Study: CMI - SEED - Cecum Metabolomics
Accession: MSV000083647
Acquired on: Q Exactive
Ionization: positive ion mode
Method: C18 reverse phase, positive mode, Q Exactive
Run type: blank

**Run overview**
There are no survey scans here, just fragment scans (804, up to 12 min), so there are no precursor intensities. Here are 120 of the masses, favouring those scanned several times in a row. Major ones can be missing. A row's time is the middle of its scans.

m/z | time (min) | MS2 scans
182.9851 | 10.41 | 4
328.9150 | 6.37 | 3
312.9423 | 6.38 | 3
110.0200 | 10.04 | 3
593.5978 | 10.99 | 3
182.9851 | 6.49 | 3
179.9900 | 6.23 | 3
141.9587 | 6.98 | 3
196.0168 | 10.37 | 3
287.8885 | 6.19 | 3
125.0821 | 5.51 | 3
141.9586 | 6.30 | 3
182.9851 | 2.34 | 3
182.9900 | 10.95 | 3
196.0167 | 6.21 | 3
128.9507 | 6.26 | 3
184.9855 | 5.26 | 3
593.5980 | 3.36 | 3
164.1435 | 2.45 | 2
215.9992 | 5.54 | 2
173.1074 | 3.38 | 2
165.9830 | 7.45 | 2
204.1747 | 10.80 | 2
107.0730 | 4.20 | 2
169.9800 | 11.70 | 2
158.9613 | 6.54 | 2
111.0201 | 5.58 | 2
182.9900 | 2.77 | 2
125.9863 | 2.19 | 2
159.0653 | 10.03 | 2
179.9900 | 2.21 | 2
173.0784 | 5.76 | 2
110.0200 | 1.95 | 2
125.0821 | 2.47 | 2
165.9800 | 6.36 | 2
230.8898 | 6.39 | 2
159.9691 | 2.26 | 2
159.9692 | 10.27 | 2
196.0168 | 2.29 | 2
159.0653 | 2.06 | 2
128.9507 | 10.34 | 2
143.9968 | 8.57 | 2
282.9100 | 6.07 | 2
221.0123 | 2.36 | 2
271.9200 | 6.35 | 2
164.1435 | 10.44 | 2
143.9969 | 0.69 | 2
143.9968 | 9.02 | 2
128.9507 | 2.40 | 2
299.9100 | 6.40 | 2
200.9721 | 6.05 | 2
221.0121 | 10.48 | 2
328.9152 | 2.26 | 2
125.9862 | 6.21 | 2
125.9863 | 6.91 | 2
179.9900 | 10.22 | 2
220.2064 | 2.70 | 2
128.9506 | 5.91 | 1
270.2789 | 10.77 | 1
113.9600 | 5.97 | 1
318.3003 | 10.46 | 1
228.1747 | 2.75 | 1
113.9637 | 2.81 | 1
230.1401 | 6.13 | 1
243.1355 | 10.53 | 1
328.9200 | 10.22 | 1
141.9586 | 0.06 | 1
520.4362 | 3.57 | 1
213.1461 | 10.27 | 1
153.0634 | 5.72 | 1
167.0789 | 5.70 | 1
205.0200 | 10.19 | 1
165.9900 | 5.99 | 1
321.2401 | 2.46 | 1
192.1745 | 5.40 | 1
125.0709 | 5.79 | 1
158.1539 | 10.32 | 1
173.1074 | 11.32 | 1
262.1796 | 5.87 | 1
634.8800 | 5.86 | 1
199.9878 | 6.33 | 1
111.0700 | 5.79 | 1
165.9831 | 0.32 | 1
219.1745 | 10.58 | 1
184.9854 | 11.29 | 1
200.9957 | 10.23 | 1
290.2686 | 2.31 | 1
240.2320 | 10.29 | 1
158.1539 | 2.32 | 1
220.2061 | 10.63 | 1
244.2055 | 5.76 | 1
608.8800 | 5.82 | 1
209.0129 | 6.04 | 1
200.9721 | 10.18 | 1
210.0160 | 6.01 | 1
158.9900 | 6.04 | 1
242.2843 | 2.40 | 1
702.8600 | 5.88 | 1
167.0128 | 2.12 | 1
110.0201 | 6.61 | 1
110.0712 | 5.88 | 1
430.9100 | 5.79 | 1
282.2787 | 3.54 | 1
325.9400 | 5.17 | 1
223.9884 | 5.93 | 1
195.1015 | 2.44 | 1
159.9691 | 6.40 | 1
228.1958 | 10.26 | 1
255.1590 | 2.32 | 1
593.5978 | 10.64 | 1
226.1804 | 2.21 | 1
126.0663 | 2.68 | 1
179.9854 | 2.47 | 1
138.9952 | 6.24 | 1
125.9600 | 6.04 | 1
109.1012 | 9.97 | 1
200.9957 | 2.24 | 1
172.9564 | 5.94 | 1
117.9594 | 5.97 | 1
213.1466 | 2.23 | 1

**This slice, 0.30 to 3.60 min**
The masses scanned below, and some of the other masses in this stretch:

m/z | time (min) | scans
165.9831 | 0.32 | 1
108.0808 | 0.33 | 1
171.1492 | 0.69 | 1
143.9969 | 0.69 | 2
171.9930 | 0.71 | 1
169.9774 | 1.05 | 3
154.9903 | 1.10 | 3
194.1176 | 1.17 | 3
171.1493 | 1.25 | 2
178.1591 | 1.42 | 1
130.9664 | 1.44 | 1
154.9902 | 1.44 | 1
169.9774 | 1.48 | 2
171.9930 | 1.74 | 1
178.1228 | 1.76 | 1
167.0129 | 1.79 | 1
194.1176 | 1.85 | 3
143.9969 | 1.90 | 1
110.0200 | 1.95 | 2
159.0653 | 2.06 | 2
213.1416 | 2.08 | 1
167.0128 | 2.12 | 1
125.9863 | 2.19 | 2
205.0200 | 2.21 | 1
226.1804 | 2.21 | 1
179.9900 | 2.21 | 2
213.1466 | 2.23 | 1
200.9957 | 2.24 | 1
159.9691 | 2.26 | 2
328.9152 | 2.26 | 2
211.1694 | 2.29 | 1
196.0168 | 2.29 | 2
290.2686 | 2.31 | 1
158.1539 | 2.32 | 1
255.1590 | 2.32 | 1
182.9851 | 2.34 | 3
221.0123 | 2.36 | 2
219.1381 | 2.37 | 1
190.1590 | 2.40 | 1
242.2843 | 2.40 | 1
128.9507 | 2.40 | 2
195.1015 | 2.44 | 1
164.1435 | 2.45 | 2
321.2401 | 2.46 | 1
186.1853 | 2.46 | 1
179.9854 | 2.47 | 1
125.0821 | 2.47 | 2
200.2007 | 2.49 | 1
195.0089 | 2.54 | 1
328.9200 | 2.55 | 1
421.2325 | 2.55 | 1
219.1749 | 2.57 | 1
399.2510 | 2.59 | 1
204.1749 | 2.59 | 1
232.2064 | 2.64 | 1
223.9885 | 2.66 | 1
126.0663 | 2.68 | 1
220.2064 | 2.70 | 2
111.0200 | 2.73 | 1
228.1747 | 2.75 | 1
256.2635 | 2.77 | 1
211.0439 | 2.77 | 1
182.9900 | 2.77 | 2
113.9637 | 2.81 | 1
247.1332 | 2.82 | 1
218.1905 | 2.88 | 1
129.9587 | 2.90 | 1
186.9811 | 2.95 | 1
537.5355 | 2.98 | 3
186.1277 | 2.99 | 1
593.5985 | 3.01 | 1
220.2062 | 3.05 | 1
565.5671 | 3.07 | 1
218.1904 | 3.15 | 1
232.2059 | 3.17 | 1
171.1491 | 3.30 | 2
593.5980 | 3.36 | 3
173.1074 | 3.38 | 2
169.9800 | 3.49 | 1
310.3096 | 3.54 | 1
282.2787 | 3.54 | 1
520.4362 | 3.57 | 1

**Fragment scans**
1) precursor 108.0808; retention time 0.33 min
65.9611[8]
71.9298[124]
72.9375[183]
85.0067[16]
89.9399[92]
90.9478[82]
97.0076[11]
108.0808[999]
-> Ion formula probably C7H10N+.

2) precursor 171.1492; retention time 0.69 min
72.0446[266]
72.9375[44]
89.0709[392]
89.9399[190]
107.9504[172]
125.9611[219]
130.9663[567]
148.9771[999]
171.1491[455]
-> Ion formula probably C9H19N2O+. Much of the strong signal is not assigned to this ion.

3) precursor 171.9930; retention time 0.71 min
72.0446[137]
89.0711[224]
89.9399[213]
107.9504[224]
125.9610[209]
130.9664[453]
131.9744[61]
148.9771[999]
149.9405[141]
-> Reads as inorganic or metal-containing ion.

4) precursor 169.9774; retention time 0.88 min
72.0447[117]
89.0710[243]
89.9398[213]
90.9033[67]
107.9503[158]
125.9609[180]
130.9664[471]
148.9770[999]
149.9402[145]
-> Reads as inorganic or metal-containing ion.

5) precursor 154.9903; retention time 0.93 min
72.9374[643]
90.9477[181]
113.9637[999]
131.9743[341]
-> Reads as inorganic or metal-containing ion.

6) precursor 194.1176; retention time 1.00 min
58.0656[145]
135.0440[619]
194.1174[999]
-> [M]+ of C11H16NO2; a weak lead is (4-carboxyphenyl)methyl-trimethylazanium, C[N+](C)(C)Cc1ccc(C(=O)O)cc1 or something close to it.
Candidates for C11H16NO2 [M]+, with the chance of each: (4-carboxyphenyl)methyl-trimethylazanium, C[N+](C)(C)Cc1ccc(C(=O)O)cc1: 0.35; (3-carboxyphenyl)methyl-trimethylazanium, C[N+](C)(C)Cc1cccc(C(=O)O)c1: 0.06; not listed: 0.59
Fragment ions: 194.1174: C11H16NO2+ (precursor); 135.0440: C8H7O2+ loss of C3H9N; 58.0656: C3H8N+ loss of C8H8O2

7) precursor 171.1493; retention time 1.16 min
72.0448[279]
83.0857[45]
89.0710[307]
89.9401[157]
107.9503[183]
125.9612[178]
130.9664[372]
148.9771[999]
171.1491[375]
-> Ion formula probably C9H19N2O+. Much of the strong signal is not assigned to this ion.

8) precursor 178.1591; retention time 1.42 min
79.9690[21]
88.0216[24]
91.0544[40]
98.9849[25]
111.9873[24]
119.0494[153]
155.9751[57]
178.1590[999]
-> Ion formula probably C12H20N+.

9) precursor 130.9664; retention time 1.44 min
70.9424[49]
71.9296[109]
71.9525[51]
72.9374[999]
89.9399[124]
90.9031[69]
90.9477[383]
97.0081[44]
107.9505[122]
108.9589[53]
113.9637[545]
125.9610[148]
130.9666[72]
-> Reads as inorganic or metal-containing ion.

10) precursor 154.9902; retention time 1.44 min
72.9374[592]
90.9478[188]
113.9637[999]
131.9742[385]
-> Reads as inorganic or metal-containing ion.

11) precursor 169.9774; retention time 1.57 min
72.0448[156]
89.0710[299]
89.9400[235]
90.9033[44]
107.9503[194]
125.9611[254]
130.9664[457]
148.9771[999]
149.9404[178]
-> Reads as inorganic or metal-containing ion.

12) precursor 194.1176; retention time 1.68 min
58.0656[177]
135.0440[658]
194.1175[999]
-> [M]+ of C11H16NO2; a weak lead is (4-carboxyphenyl)methyl-trimethylazanium, C[N+](C)(C)Cc1ccc(C(=O)O)cc1 or something close to it.
Candidates for C11H16NO2 [M]+, with the chance of each: (4-carboxyphenyl)methyl-trimethylazanium, C[N+](C)(C)Cc1ccc(C(=O)O)cc1: 0.35; (3-carboxyphenyl)methyl-trimethylazanium, C[N+](C)(C)Cc1cccc(C(=O)O)c1: 0.06; not listed: 0.59
Fragment ions: 194.1175: C11H16NO2+ (precursor); 135.0440: C8H7O2+ loss of C3H9N; 58.0656: C3H8N+ loss of C8H8O2

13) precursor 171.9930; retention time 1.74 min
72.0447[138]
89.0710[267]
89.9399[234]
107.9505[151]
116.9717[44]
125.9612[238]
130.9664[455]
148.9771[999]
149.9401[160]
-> Reads as inorganic or metal-containing ion.

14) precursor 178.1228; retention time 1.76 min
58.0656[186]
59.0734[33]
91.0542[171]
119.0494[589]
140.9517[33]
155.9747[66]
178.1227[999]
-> The ion is C11H16NO+. Likely class: Benzene and substituted derivatives.
Candidates for C11H16NO [M]+, with the chance of each: (3-formylphenyl)methyl-trimethylazanium, C[N+](C)(C)Cc1cccc(C=O)c1: 0.18; (2-formylphenyl)methyl-trimethylazanium, C[N+](C)(C)Cc1ccccc1C=O: 0.18; trimethyl(phenacyl)azanium, C[N+](C)(C)CC(=O)c1ccccc1: 0.16; (4-formylphenyl)methyl-trimethylazanium, C[N+](C)(C)Cc1ccc(C=O)cc1: 0.04; not listed: 0.44
Fragment ions: 178.1227: C11H16NO+ (precursor); 119.0494: C8H7O+ loss of C3H9N; 91.0542: C7H7+ loss of C4H9NO; 58.0656: C3H8N+ loss of C8H8O

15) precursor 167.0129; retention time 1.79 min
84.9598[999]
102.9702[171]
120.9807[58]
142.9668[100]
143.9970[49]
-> Reads as inorganic or metal-containing ion.

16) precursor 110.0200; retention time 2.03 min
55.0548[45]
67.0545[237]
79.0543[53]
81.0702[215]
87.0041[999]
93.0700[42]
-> Not annotated.

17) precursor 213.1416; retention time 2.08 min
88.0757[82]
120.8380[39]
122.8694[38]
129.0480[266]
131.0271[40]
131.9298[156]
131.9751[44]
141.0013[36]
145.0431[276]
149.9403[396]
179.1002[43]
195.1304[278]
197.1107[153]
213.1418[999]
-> Neutral losses: H2O to 195.1304.

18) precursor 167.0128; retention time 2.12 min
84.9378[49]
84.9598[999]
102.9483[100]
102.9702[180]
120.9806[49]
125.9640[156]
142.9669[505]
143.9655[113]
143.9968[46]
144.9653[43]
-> Reads as inorganic or metal-containing ion.

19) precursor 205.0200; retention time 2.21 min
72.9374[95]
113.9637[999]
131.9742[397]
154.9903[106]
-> Reads as inorganic or metal-containing ion.

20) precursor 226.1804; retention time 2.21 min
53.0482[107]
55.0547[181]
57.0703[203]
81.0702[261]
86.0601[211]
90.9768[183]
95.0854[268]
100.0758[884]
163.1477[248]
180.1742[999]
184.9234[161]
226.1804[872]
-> The ion is C13H24NO2+.
Fragment ions: 226.1804: C13H24NO2+ (precursor); 180.1742: C12H22N+ loss of CH2O2; 163.1477: C12H19+ loss of CH5NO2; 100.0758: C5H10NO+ loss of C8H14O; 95.0854: C7H11+ loss of C6H13NO2; 86.0601: C4H8NO+ loss of C9H16O; 81.0702: C6H9+ loss of C7H15NO2; 57.0703: C4H9+ loss of C9H15NO2; 55.0547: C4H7+ loss of C9H17NO2

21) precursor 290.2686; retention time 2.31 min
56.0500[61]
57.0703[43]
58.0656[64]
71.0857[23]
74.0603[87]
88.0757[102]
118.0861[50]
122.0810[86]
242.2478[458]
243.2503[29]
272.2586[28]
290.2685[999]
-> [M+H]+ of C16H35NO3; a weak lead is N,N-bis(2-hydroxyethyl)dodecan-1-amine oxide, CCCCCCCCCCCC[N+]([O-])(CCO)CCO or something close to it. Likely class: Organonitrogen compounds.
Candidates for C16H35NO3 [M+H]+, with the chance of each: N,N-bis(2-hydroxyethyl)dodecan-1-amine oxide, CCCCCCCCCCCC[N+]([O-])(CCO)CCO: 0.31; not listed: 0.69
Fragment ions: 290.2685: C16H36NO3+ (precursor); 272.2586: C16H34NO2+ loss of H2O; 242.2478: C15H32NO+ loss of CH4O2; 122.0810: C4H12NO3+ loss of C12H24; 118.0861: C5H12NO2+ loss of C11H24O; 88.0757: C4H10NO+; 74.0603: C3H8NO+; 71.0857: C5H11+; 58.0656: C3H8N+; 57.0703: C4H9+; 56.0500: C3H6N+

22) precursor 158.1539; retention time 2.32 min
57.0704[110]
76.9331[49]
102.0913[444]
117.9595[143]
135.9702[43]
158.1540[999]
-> Ion C9H20NO+, likely [M+H]+ of C9H19NO; structure open.
Fragment ions: 158.1540: C9H20NO+ (precursor); 102.0913: C5H12NO+ loss of C4H8; 57.0704: C4H9+ loss of C5H11NO

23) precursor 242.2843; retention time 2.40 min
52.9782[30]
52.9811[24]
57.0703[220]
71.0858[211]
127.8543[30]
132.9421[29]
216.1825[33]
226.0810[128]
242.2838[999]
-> The ion is C16H36N+. Likely class: Organonitrogen compounds.
Fragment ions: 242.2838: C16H36N+ (precursor); 71.0858: C5H11+ loss of C11H25N; 57.0703: C4H9+ loss of C12H27N

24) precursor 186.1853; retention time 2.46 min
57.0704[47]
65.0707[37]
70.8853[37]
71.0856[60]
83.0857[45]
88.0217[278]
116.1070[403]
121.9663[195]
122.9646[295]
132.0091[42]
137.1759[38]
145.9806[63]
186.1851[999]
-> Ion C11H24NO+, likely [M+H]+ of C11H23NO; structure open.

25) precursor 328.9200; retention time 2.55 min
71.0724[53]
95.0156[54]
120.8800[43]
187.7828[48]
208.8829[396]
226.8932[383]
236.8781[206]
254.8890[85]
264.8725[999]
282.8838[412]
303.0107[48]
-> Reads as inorganic or metal-containing ion.

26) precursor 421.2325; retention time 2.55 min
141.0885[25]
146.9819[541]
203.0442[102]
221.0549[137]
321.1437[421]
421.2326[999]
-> Ion C18H39NaO7P+, likely [M+Na]+ of C18H39O7P; structure open. Likely class: Organic phosphoric acids and derivatives.
Fragment ions: 421.2326: C18H39NaO7P+ (precursor); 321.1437: C12H27NaO6P+ loss of C6H12O; 221.0549: C6H15NaO5P+; 203.0442: C6H13NaO4P+; 146.9819: C2H5NaO4P+; 141.0885: C6H14NaO2+

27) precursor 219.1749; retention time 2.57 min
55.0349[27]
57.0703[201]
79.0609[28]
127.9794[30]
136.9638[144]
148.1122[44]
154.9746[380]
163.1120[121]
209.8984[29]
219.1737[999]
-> Ion C15H23O+, likely [M+H]+ of C15H22O; structure open.

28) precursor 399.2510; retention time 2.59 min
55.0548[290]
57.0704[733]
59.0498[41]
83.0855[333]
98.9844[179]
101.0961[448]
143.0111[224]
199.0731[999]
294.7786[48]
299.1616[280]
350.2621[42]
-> Comes out with scan 26, and together they fit one molecule, C18H39O7P, as [M+Na]+ there and [M+H]+ here. Tentatively Tri(butoxyethyl)phosphate, CCCCOCCOP(=O)(OCCOCCCC)OCCOCCCC (C18H39O7P, [M+H]+). Likely class: Organic phosphoric acids and derivatives.
Candidates for C18H39O7P [M+H]+, with the chance of each: Tri(butoxyethyl)phosphate, CCCCOCCOP(=O)(OCCOCCCC)OCCOCCCC: 0.62; not listed: 0.38
Fragment ions: 299.1616: C12H28O6P+ loss of C6H12O; 199.0731: C6H16O5P+; 143.0111: C2H8O5P+; 101.0961: C6H13O+; 98.9844: H4O4P+; 83.0855: C6H11+; 59.0498: C3H7O+; 57.0704: C4H9+; 55.0548: C4H7+

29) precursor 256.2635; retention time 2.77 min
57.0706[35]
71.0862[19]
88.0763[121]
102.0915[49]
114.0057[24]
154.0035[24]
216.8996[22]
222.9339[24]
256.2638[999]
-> Ion C16H34NO+, likely [M+H]+ of C16H33NO; structure open.
Candidates for C16H33NO [M+H]+, with the chance of each: Palmitamide, CCCCCCCCCCCCCCCC(N)=O: 0.21; 4-Dodecylmorpholine, CCCCCCCCCCCCN1CCOCC1: 0.04; not listed: 0.75
Fragment ions: 256.2638: C16H34NO+ (precursor); 102.0915: C5H12NO+ loss of C11H22; 88.0763: C4H10NO+ loss of C12H24; 71.0862: C5H11+ loss of C11H23NO; 57.0706: C4H9+ loss of C12H25NO

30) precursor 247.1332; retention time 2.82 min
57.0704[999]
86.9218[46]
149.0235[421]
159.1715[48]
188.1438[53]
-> The ion is C15H19O3+.
Fragment ions: 149.0235: C8H5O3+ loss of C7H14; 57.0704: C4H9+ loss of C11H10O3

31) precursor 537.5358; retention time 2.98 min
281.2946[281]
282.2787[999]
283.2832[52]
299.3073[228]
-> [M+H]+ of C34H68N2O2; a weak lead is N-[2-(hexadecanoylamino)ethyl]hexadecanamide, CCCCCCCCCCCCCCCC(=O)NCCNC(=O)CCCCCCCCCCCCCCC or something close to it. Likely class: Fatty Acyls. A better scan would help confirm this.
Fragment ions: 282.2787: C18H36NO+; 281.2946: C18H37N2+

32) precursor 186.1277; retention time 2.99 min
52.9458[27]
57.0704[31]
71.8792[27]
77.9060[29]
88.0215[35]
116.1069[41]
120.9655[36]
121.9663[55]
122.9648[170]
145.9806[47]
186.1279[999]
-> Unknown.

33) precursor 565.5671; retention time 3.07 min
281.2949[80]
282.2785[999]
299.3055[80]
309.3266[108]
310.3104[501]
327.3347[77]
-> Ion C36H73N2O2+, likely [M+H]+ of C36H72N2O2; structure open. Likely class: Fatty Acyls.
Candidates for C36H72N2O2 [M+H]+, with the chance of each: N-[2-(hexadecanoylamino)ethyl]octadecanamide, CCCCCCCCCCCCCCCCCC(=O)NCCNC(=O)CCCCCCCCCCCCCCC: 0.57; not listed: 0.43
Fragment ions: 310.3104: C20H40NO+; 309.3266: C20H41N2+; 299.3055: C18H39N2O+; 282.2785: C18H36NO+; 281.2949: C18H37N2+

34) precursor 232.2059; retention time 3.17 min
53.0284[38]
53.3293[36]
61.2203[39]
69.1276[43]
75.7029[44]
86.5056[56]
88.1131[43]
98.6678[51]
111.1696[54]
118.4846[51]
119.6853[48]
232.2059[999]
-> The ion is C16H26N+. A better scan would help confirm this.

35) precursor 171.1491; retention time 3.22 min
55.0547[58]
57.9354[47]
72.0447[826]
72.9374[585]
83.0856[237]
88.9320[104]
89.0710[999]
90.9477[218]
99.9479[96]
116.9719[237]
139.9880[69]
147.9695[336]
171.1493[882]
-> Ion C9H19N2O+, likely [M+H]+ of C9H18N2O; structure open.
Candidates for C9H18N2O [M+H]+, with the chance of each: 3-Cyclohexyl-1,1-dimethylurea, CN(C)C(=O)NC1CCCCC1: 0.41; not listed: 0.59
Fragment ions: 171.1493: C9H19N2O+ (precursor); 89.0710: C3H9N2O+ loss of C6H10; 83.0856: C6H11+ loss of C3H8N2O; 72.0447: C3H6NO+ loss of C6H13N; 55.0547: C4H7+ loss of C5H12N2O

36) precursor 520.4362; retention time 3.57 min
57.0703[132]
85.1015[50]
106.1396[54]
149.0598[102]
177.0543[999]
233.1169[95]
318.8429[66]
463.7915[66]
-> Ion C32H58NO4+, likely [M+NH4]+ of C32H54O4; structure open.
Fragment ions: 233.1169: C14H17O3+; 177.0543: C10H9O3+; 149.0598: C9H9O2+; 85.1015: C6H13+; 57.0703: C4H9+

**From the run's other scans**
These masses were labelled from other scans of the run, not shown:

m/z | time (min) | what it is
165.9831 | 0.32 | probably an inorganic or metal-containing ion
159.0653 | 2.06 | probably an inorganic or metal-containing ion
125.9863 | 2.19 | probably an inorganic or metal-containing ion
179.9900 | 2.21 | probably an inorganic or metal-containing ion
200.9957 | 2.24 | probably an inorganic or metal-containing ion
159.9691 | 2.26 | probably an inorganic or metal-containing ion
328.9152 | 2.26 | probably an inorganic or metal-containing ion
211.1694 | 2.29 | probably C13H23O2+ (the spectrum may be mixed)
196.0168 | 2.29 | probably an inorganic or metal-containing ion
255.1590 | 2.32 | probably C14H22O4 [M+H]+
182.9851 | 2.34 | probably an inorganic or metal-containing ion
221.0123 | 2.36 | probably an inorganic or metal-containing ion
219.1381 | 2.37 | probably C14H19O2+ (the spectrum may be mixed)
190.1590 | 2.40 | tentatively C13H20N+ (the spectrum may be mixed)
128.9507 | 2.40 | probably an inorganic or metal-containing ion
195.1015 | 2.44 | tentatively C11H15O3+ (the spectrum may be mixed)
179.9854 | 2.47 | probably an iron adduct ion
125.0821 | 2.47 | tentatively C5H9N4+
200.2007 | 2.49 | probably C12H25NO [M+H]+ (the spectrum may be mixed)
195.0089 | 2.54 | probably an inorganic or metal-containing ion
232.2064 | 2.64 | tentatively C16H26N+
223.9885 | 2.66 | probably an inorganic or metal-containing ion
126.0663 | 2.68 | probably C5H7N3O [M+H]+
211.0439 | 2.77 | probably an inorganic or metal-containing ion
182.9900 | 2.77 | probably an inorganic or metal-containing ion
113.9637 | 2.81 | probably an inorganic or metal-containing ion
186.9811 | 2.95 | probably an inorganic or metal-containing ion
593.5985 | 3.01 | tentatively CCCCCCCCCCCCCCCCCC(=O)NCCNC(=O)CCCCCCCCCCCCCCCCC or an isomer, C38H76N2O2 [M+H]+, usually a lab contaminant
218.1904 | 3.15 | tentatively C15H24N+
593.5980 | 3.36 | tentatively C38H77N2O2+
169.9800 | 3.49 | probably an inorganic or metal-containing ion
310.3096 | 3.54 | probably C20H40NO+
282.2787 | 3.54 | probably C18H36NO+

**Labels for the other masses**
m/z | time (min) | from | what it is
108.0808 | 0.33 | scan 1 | tentatively C7H10N+
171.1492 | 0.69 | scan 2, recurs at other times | tentatively C9H19N2O+ (the spectrum may be mixed) (perhaps background, or a peak's tail)
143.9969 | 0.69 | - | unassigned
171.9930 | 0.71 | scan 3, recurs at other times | probably an inorganic or metal-containing ion (perhaps background, or a peak's tail)
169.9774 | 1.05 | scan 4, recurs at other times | probably an inorganic or metal-containing ion (perhaps background, or a peak's tail)
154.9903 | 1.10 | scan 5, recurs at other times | probably an inorganic or metal-containing ion (perhaps background, or a peak's tail)
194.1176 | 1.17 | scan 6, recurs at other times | tentatively (4-carboxyphenyl)methyl-trimethylazanium or an isomer, C11H16NO2 [M]+, usually a lab contaminant (perhaps background, or a peak's tail)
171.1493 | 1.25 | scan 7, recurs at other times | tentatively C9H19N2O+ (the spectrum may be mixed) (perhaps background, or a peak's tail)
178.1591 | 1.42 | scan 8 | tentatively C12H20N+
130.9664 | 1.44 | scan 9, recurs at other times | probably an inorganic or metal-containing ion (perhaps background, or a peak's tail)
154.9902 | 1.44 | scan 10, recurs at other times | probably an inorganic or metal-containing ion (perhaps background, or a peak's tail)
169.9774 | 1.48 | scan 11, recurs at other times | probably an inorganic or metal-containing ion (perhaps background, or a peak's tail)
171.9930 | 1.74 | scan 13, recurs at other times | probably an inorganic or metal-containing ion (perhaps background, or a peak's tail)
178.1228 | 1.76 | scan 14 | C11H16NO+
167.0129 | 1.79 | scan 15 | probably an inorganic or metal-containing ion
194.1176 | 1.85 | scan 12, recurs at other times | tentatively (4-carboxyphenyl)methyl-trimethylazanium or an isomer, C11H16NO2 [M]+, usually a lab contaminant (perhaps background, or a peak's tail)
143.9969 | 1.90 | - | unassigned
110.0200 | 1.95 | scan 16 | unassigned
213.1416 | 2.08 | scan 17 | unassigned
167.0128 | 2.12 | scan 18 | probably an inorganic or metal-containing ion
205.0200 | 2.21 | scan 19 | probably an inorganic or metal-containing ion
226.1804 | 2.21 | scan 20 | C13H24NO2+
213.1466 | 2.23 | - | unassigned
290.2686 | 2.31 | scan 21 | tentatively N,N-bis(2-hydroxyethyl)dodecan-1-amine oxide or an isomer, C16H35NO3 [M+H]+, usually a lab contaminant
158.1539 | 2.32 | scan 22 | probably C9H19NO [M+H]+
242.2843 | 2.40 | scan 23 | C16H36N+
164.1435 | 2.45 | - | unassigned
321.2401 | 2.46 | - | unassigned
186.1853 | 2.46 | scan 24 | probably C11H23NO [M+H]+
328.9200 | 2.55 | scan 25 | probably an inorganic or metal-containing ion
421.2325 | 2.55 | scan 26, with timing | probably [M+Na]+ of the molecule that gives 399.2510 (tentatively Tri(butoxyethyl)phosphate), usually a lab contaminant
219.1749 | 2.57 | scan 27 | probably C15H22O [M+H]+
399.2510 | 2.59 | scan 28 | tentatively Tri(butoxyethyl)phosphate, C18H39O7P [M+H]+, usually a lab contaminant
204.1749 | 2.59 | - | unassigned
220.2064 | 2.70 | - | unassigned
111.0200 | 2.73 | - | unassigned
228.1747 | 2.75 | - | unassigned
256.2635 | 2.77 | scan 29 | probably C16H33NO [M+H]+
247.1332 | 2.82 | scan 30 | C15H19O3+
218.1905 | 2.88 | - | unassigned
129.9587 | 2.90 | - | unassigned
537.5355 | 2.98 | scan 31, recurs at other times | tentatively N-[2-(hexadecanoylamino)ethyl]hexadecanamide or an isomer, C34H68N2O2 [M+H]+, usually a lab contaminant (perhaps background, or a peak's tail)
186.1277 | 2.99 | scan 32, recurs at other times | unassigned (perhaps background, or a peak's tail)
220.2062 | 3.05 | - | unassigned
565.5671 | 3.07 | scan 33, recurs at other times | probably C36H72N2O2 [M+H]+ (perhaps background, or a peak's tail)
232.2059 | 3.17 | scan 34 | probably C16H26N+
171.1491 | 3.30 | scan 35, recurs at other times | probably C9H18N2O [M+H]+ (perhaps background, or a peak's tail)
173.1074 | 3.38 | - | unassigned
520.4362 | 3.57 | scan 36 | probably C32H54O4 [M+NH4]+

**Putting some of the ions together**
- At 2.59 min, 2 masses probably come from one molecule, tentatively Tri(butoxyethyl)phosphate (C18H39O7P), usually a lab contaminant: 399.2510 [M+H]+ and 421.2325 [M+Na]+.